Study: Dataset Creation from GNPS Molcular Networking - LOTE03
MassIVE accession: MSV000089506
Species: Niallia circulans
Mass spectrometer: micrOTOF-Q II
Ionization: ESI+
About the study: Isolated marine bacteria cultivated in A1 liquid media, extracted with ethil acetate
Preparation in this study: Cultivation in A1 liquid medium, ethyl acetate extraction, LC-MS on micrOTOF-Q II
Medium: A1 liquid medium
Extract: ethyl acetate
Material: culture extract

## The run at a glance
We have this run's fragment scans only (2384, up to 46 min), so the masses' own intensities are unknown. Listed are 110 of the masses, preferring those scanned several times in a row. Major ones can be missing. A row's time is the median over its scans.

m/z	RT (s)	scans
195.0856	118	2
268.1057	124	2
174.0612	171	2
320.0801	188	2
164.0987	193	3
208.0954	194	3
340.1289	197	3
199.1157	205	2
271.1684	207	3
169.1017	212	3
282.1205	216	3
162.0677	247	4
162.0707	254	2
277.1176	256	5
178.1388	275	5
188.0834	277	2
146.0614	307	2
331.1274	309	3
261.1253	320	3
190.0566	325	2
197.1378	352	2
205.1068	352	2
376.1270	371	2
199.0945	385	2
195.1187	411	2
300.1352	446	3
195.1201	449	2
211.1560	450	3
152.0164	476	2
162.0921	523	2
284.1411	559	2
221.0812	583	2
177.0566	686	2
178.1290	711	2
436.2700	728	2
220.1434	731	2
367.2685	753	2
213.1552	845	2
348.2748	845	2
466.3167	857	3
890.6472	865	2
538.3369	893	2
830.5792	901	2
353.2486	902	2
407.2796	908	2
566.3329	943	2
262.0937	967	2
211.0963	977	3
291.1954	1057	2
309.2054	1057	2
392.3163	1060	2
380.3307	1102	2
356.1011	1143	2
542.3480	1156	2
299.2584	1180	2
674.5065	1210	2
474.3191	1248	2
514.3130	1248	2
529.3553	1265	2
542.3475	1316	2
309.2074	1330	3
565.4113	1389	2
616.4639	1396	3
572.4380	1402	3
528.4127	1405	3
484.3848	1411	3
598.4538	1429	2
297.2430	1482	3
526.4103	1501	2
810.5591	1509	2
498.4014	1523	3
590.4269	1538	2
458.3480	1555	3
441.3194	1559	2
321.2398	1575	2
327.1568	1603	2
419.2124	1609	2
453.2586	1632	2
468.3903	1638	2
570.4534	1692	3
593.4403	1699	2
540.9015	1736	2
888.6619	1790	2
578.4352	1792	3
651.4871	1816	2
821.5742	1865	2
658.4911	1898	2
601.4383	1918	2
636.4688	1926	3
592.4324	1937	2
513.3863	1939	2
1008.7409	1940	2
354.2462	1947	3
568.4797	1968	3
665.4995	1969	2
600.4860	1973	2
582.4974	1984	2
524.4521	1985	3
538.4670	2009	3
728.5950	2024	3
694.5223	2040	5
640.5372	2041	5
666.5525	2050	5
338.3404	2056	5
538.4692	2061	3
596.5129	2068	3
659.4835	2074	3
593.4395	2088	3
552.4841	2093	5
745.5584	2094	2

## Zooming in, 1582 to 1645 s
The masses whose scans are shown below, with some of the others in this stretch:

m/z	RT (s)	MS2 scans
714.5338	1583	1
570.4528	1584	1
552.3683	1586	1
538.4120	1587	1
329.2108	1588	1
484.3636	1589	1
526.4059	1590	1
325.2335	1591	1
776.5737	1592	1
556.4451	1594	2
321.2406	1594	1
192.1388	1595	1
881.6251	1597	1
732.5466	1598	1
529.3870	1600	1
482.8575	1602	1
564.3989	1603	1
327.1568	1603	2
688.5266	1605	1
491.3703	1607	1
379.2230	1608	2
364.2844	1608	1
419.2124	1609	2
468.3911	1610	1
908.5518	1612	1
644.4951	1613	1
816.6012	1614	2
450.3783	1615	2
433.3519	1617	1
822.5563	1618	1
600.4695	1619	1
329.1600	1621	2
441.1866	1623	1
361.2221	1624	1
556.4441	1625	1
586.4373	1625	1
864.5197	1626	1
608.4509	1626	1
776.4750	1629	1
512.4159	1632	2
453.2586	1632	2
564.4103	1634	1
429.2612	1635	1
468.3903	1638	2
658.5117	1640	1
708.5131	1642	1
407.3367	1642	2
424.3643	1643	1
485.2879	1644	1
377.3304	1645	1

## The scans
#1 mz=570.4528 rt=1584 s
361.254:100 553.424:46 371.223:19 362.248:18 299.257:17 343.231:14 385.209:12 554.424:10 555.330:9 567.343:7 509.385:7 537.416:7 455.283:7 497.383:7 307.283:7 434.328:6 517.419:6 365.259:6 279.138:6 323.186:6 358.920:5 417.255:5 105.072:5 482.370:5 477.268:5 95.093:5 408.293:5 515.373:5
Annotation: Neutral losses: NH3 to 553.424. Candidate ion formulas, none certain: C36H60NO4+ 0.67. If right, neutral C36H56O4, [M+NH4]+. If C36H60NO4+: fragment formulas: 554.424 C35H56NO4+, 553.424 C36H57O4+, 434.328 C26H44NO4+, 371.223 C23H31O4+, 299.257 C18H35O3+, 279.138 C19H19O2+. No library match.

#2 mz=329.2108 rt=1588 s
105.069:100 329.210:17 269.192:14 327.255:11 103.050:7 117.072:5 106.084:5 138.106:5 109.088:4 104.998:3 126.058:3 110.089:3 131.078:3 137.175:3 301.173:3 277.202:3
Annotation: Fragments: 269.192 C19H25O+, 105.069 C8H9+. Best ion formula, uncertain: C21H29O3+. Estimated probability 0.80.

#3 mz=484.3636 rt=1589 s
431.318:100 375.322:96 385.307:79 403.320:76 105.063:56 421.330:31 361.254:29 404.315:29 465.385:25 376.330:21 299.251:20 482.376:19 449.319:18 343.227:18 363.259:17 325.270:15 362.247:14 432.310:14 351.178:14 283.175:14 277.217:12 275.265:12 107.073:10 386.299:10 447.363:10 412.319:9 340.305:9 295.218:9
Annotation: Fragments: 432.310 C26H42NO4+, 431.318 C27H43O4+, 421.330 C26H45O4+, 404.315 C25H42NO3+, 403.320 C26H43O3+, 277.217 C18H29O2+. Best ion formula, uncertain: C27H50NO6+.

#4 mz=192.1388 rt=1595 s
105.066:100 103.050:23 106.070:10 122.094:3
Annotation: Best ion formula, uncertain: C12H18NO+. This spectrum alone may not be enough to confirm it. Some main peaks are unassigned, so the spectrum may be mixed.

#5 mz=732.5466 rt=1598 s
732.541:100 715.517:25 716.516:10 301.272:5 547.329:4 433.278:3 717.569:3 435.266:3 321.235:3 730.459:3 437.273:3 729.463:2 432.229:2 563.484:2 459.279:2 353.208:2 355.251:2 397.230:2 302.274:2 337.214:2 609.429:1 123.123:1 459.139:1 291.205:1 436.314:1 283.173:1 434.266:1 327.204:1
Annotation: Neutral losses: NH3 to 715.517. Candidate ion formulas, none certain: C49H70N3O2+ 0.17. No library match.

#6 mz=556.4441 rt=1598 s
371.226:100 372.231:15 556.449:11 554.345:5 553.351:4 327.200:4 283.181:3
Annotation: C28H62NO9+; most likely C28H58O9 as [M+NH4]+. No structure assigned. Estimated probability 0.90. Likely class: Organooxygen compounds.
Structure candidates for C28H58O9 [M+NH4]+, most likely first:
Octaethylene glycol monododecyl ether, CCCCCCCCCCCCOCCOCCOCCOCCOCCOCCOCCOCCO, p=0.49
CC(C)CC(C)CC(CC(C)C)OCCOCCOCCOCCOCCOCCOCCOCCO, p=0.11
not listed, p=0.40

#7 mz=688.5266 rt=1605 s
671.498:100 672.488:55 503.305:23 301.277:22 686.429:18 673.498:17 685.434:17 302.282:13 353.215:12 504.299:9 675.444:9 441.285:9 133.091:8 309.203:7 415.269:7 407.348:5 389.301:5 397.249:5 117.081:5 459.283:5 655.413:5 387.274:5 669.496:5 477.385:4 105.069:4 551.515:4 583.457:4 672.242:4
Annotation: Neutral losses: NH3 to 671.498. Best ion formula, uncertain: C34H74NO12+. This scan alone may not settle the call. Estimated probability 0.73.

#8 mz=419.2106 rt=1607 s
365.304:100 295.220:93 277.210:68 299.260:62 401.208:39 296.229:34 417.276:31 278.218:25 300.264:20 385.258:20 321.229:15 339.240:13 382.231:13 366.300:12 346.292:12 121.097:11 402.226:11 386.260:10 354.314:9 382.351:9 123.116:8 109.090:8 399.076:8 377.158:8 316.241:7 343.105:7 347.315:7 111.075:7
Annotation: By mass alone: 121.097 C4H13N2O2+. No formula scored well. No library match.

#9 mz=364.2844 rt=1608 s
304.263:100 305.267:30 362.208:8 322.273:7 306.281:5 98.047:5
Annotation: Neutral losses: C2H4O2 to 304.263. Fragment formulas: 322.273 C20H36NO2+, 304.263 C20H34NO+. C22H38NO3+; most likely C22H37NO3 as [M+H]+. No structure assigned. Estimated probability 0.74.

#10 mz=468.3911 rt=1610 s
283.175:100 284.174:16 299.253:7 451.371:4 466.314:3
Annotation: Best ion formula, uncertain: C24H54NO7+. Estimated probability 0.55.
Structure candidates for C24H50O7 [M+NH4]+, most likely first:
Hexaethylene glycol monododecyl ether, CCCCCCCCCCCCOCCOCCOCCOCCOCCOCCO, p=0.20
CC(C)CC(C)CC(OCCOCCOCCOCCOCCOCCO)C(C)(C)C, p=0.03
CC(C)CC(C)CC(CC(C)C)OCCOCCOCCOCCOCCOCCO, p=0.03
not listed, p=0.74

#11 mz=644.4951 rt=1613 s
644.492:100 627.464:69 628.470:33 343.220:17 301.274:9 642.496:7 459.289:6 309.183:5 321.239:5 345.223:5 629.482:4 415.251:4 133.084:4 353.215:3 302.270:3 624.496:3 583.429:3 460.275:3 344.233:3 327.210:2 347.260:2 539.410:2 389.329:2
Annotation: Best ion formula, uncertain: C32H70NO11+. This scan alone may not settle the call.

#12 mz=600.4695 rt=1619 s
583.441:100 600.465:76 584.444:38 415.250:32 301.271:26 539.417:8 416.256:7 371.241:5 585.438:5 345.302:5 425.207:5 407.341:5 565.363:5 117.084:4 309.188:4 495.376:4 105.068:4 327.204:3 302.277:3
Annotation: Neutral losses: NH3 to 583.441. Tentatively Polidocanol, CCCCCCCCCCCCOCCOCCOCCOCCOCCOCCOCCOCCOCCO or a related isomer (C30H62O10, [M+NH4]+). This scan alone may not settle the call. Estimated probability 0.52.

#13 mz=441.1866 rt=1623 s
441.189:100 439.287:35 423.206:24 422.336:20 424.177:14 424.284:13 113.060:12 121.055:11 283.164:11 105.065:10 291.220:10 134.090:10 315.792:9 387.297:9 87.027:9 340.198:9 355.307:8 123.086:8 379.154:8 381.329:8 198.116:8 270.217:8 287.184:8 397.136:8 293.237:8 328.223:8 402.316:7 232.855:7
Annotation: By mass alone: 113.060 C6H9O2+, 105.065 C3H9N2O2+. No formula scored well. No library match.

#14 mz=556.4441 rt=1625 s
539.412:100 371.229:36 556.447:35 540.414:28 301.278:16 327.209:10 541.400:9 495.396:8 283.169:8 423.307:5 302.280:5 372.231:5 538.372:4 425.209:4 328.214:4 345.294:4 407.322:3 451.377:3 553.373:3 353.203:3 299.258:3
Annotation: Fragments: 539.412 C28H59O9+, 371.229 C16H35O9+. Tentatively Octaethylene glycol monododecyl ether, CCCCCCCCCCCCOCCOCCOCCOCCOCCOCCOCCOCCO or a related isomer (C28H58O9, [M+NH4]+). Estimated probability 0.65. Likely class: Organooxygen compounds.

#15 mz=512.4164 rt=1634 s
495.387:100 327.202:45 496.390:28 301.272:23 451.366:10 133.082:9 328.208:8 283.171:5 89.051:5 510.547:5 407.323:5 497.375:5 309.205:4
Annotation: Fragment formulas: 495.387 C26H55O8+, 451.366 C24H51O7+, 327.202 C14H31O8+. Tentatively Dodecylheptaglycol, CCCCCCCCCCCCOCCOCCOCCOCCOCCOCCOCCO or a related isomer (C26H54O8, [M+NH4]+). Estimated probability 0.57. Likely class: Organooxygen compounds.

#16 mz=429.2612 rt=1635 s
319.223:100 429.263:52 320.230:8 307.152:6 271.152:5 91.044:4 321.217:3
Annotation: Best ion formula, uncertain: C24H38NaO5+. Another ion of the same compound would help confirm this. Estimated probability 0.74.

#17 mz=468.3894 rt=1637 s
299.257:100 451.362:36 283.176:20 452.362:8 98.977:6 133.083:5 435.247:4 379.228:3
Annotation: Neutral losses: NH3 to 451.362. Ion formula C24H54NO7+; adduct and structure open. This scan alone may not settle the call. Some main peaks are unassigned, so the spectrum may be mixed.

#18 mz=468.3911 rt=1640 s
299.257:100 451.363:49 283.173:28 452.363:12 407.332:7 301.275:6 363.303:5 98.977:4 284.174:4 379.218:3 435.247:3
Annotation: Neutral losses: NH3 to 451.363. Best ion formula, uncertain: C24H54NO7+. This scan alone may not settle the call. Some main peaks are unassigned, so the spectrum may be mixed.

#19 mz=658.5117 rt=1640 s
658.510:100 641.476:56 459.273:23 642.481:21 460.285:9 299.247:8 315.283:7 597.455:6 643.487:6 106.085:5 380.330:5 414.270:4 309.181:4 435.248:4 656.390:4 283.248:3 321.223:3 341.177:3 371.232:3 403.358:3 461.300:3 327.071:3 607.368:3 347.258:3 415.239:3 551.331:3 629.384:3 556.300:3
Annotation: Best ion formula, uncertain: C33H72NO11+. This scan alone may not settle the call.

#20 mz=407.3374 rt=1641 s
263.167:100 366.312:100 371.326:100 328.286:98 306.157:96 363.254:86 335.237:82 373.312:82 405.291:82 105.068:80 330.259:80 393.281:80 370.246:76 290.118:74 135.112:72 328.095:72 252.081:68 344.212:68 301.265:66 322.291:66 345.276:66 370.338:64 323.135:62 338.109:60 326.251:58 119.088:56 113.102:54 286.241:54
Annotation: Best ion formula, uncertain: C22H47O6+. Another ion of the same compound would help confirm this. Some main peaks are unassigned, so the spectrum may be mixed.

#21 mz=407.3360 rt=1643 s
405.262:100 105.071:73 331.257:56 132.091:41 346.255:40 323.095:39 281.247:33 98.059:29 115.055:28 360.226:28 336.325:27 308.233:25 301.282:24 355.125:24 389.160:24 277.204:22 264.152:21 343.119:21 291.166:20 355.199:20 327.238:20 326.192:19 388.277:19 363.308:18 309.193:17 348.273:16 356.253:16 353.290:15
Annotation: Best ion formula, uncertain: C22H47O6+. Another ion of the same compound would help confirm this. Some main peaks are unassigned, so the spectrum may be mixed.

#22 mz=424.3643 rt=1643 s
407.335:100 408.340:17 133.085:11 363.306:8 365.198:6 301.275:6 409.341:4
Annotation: Tentatively Laureth-5, CCCCCCCCCCCCOCCOCCOCCOCCOCCO or a related isomer (C22H46O6, [M+NH4]+). Estimated probability 0.66. Likely class: Organooxygen compounds.

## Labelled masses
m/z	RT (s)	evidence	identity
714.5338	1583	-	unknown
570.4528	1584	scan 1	unknown
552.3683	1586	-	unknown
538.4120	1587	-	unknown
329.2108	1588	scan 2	tentatively C21H29O3+
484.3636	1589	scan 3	tentatively C27H50NO6+
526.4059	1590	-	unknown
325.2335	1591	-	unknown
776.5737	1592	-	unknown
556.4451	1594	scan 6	probably C28H58O9 [M+NH4]+, in a PEG-type series, so probably a contaminant
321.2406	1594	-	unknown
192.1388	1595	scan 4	tentatively C12H18NO+ (the spectrum may be mixed)
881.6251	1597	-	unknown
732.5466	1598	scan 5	unknown
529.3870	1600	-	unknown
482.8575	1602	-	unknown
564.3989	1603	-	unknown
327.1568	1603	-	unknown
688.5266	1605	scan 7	tentatively C34H74NO12+
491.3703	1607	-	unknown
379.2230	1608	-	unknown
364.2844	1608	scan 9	probably C22H37NO3 [M+H]+
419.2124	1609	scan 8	unknown
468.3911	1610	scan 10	tentatively C24H54NO7+, in a PEG-type series, so probably a contaminant
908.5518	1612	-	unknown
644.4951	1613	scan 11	tentatively C32H70NO11+, in a PEG-type series, so probably a contaminant
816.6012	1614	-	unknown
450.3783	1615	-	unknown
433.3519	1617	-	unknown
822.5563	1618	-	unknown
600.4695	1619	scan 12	tentatively Polidocanol or an isomer, C30H62O10 [M+NH4]+, usually a lab contaminant
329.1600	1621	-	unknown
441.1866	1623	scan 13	unknown
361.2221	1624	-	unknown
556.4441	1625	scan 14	tentatively Octaethylene glycol monododecyl ether or an isomer, C28H58O9 [M+NH4]+, usually a lab contaminant
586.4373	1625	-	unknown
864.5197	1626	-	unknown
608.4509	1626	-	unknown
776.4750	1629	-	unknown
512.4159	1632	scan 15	tentatively Dodecylheptaglycol or an isomer, C26H54O8 [M+NH4]+, usually a lab contaminant
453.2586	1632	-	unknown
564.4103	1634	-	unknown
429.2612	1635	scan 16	tentatively C24H38NaO5+
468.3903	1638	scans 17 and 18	probably C24H54NO7+ (the spectrum may be mixed), in a PEG-type series, so probably a contaminant
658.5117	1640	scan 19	tentatively C33H72NO11+
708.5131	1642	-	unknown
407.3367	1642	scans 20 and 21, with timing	probably [M+H]+ of the molecule that gives 424.3643 (tentatively Laureth-5 or an isomer), usually a lab contaminant
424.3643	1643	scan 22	tentatively Laureth-5 or an isomer, C22H46O6 [M+NH4]+, usually a lab contaminant
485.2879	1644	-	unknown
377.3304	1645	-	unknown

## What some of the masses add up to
- At 1643 s, 2 masses probably come from one molecule, tentatively Laureth-5 or an isomer (C22H46O6), usually a lab contaminant: 424.3643 [M+NH4]+ and 407.3367 [M+H]+.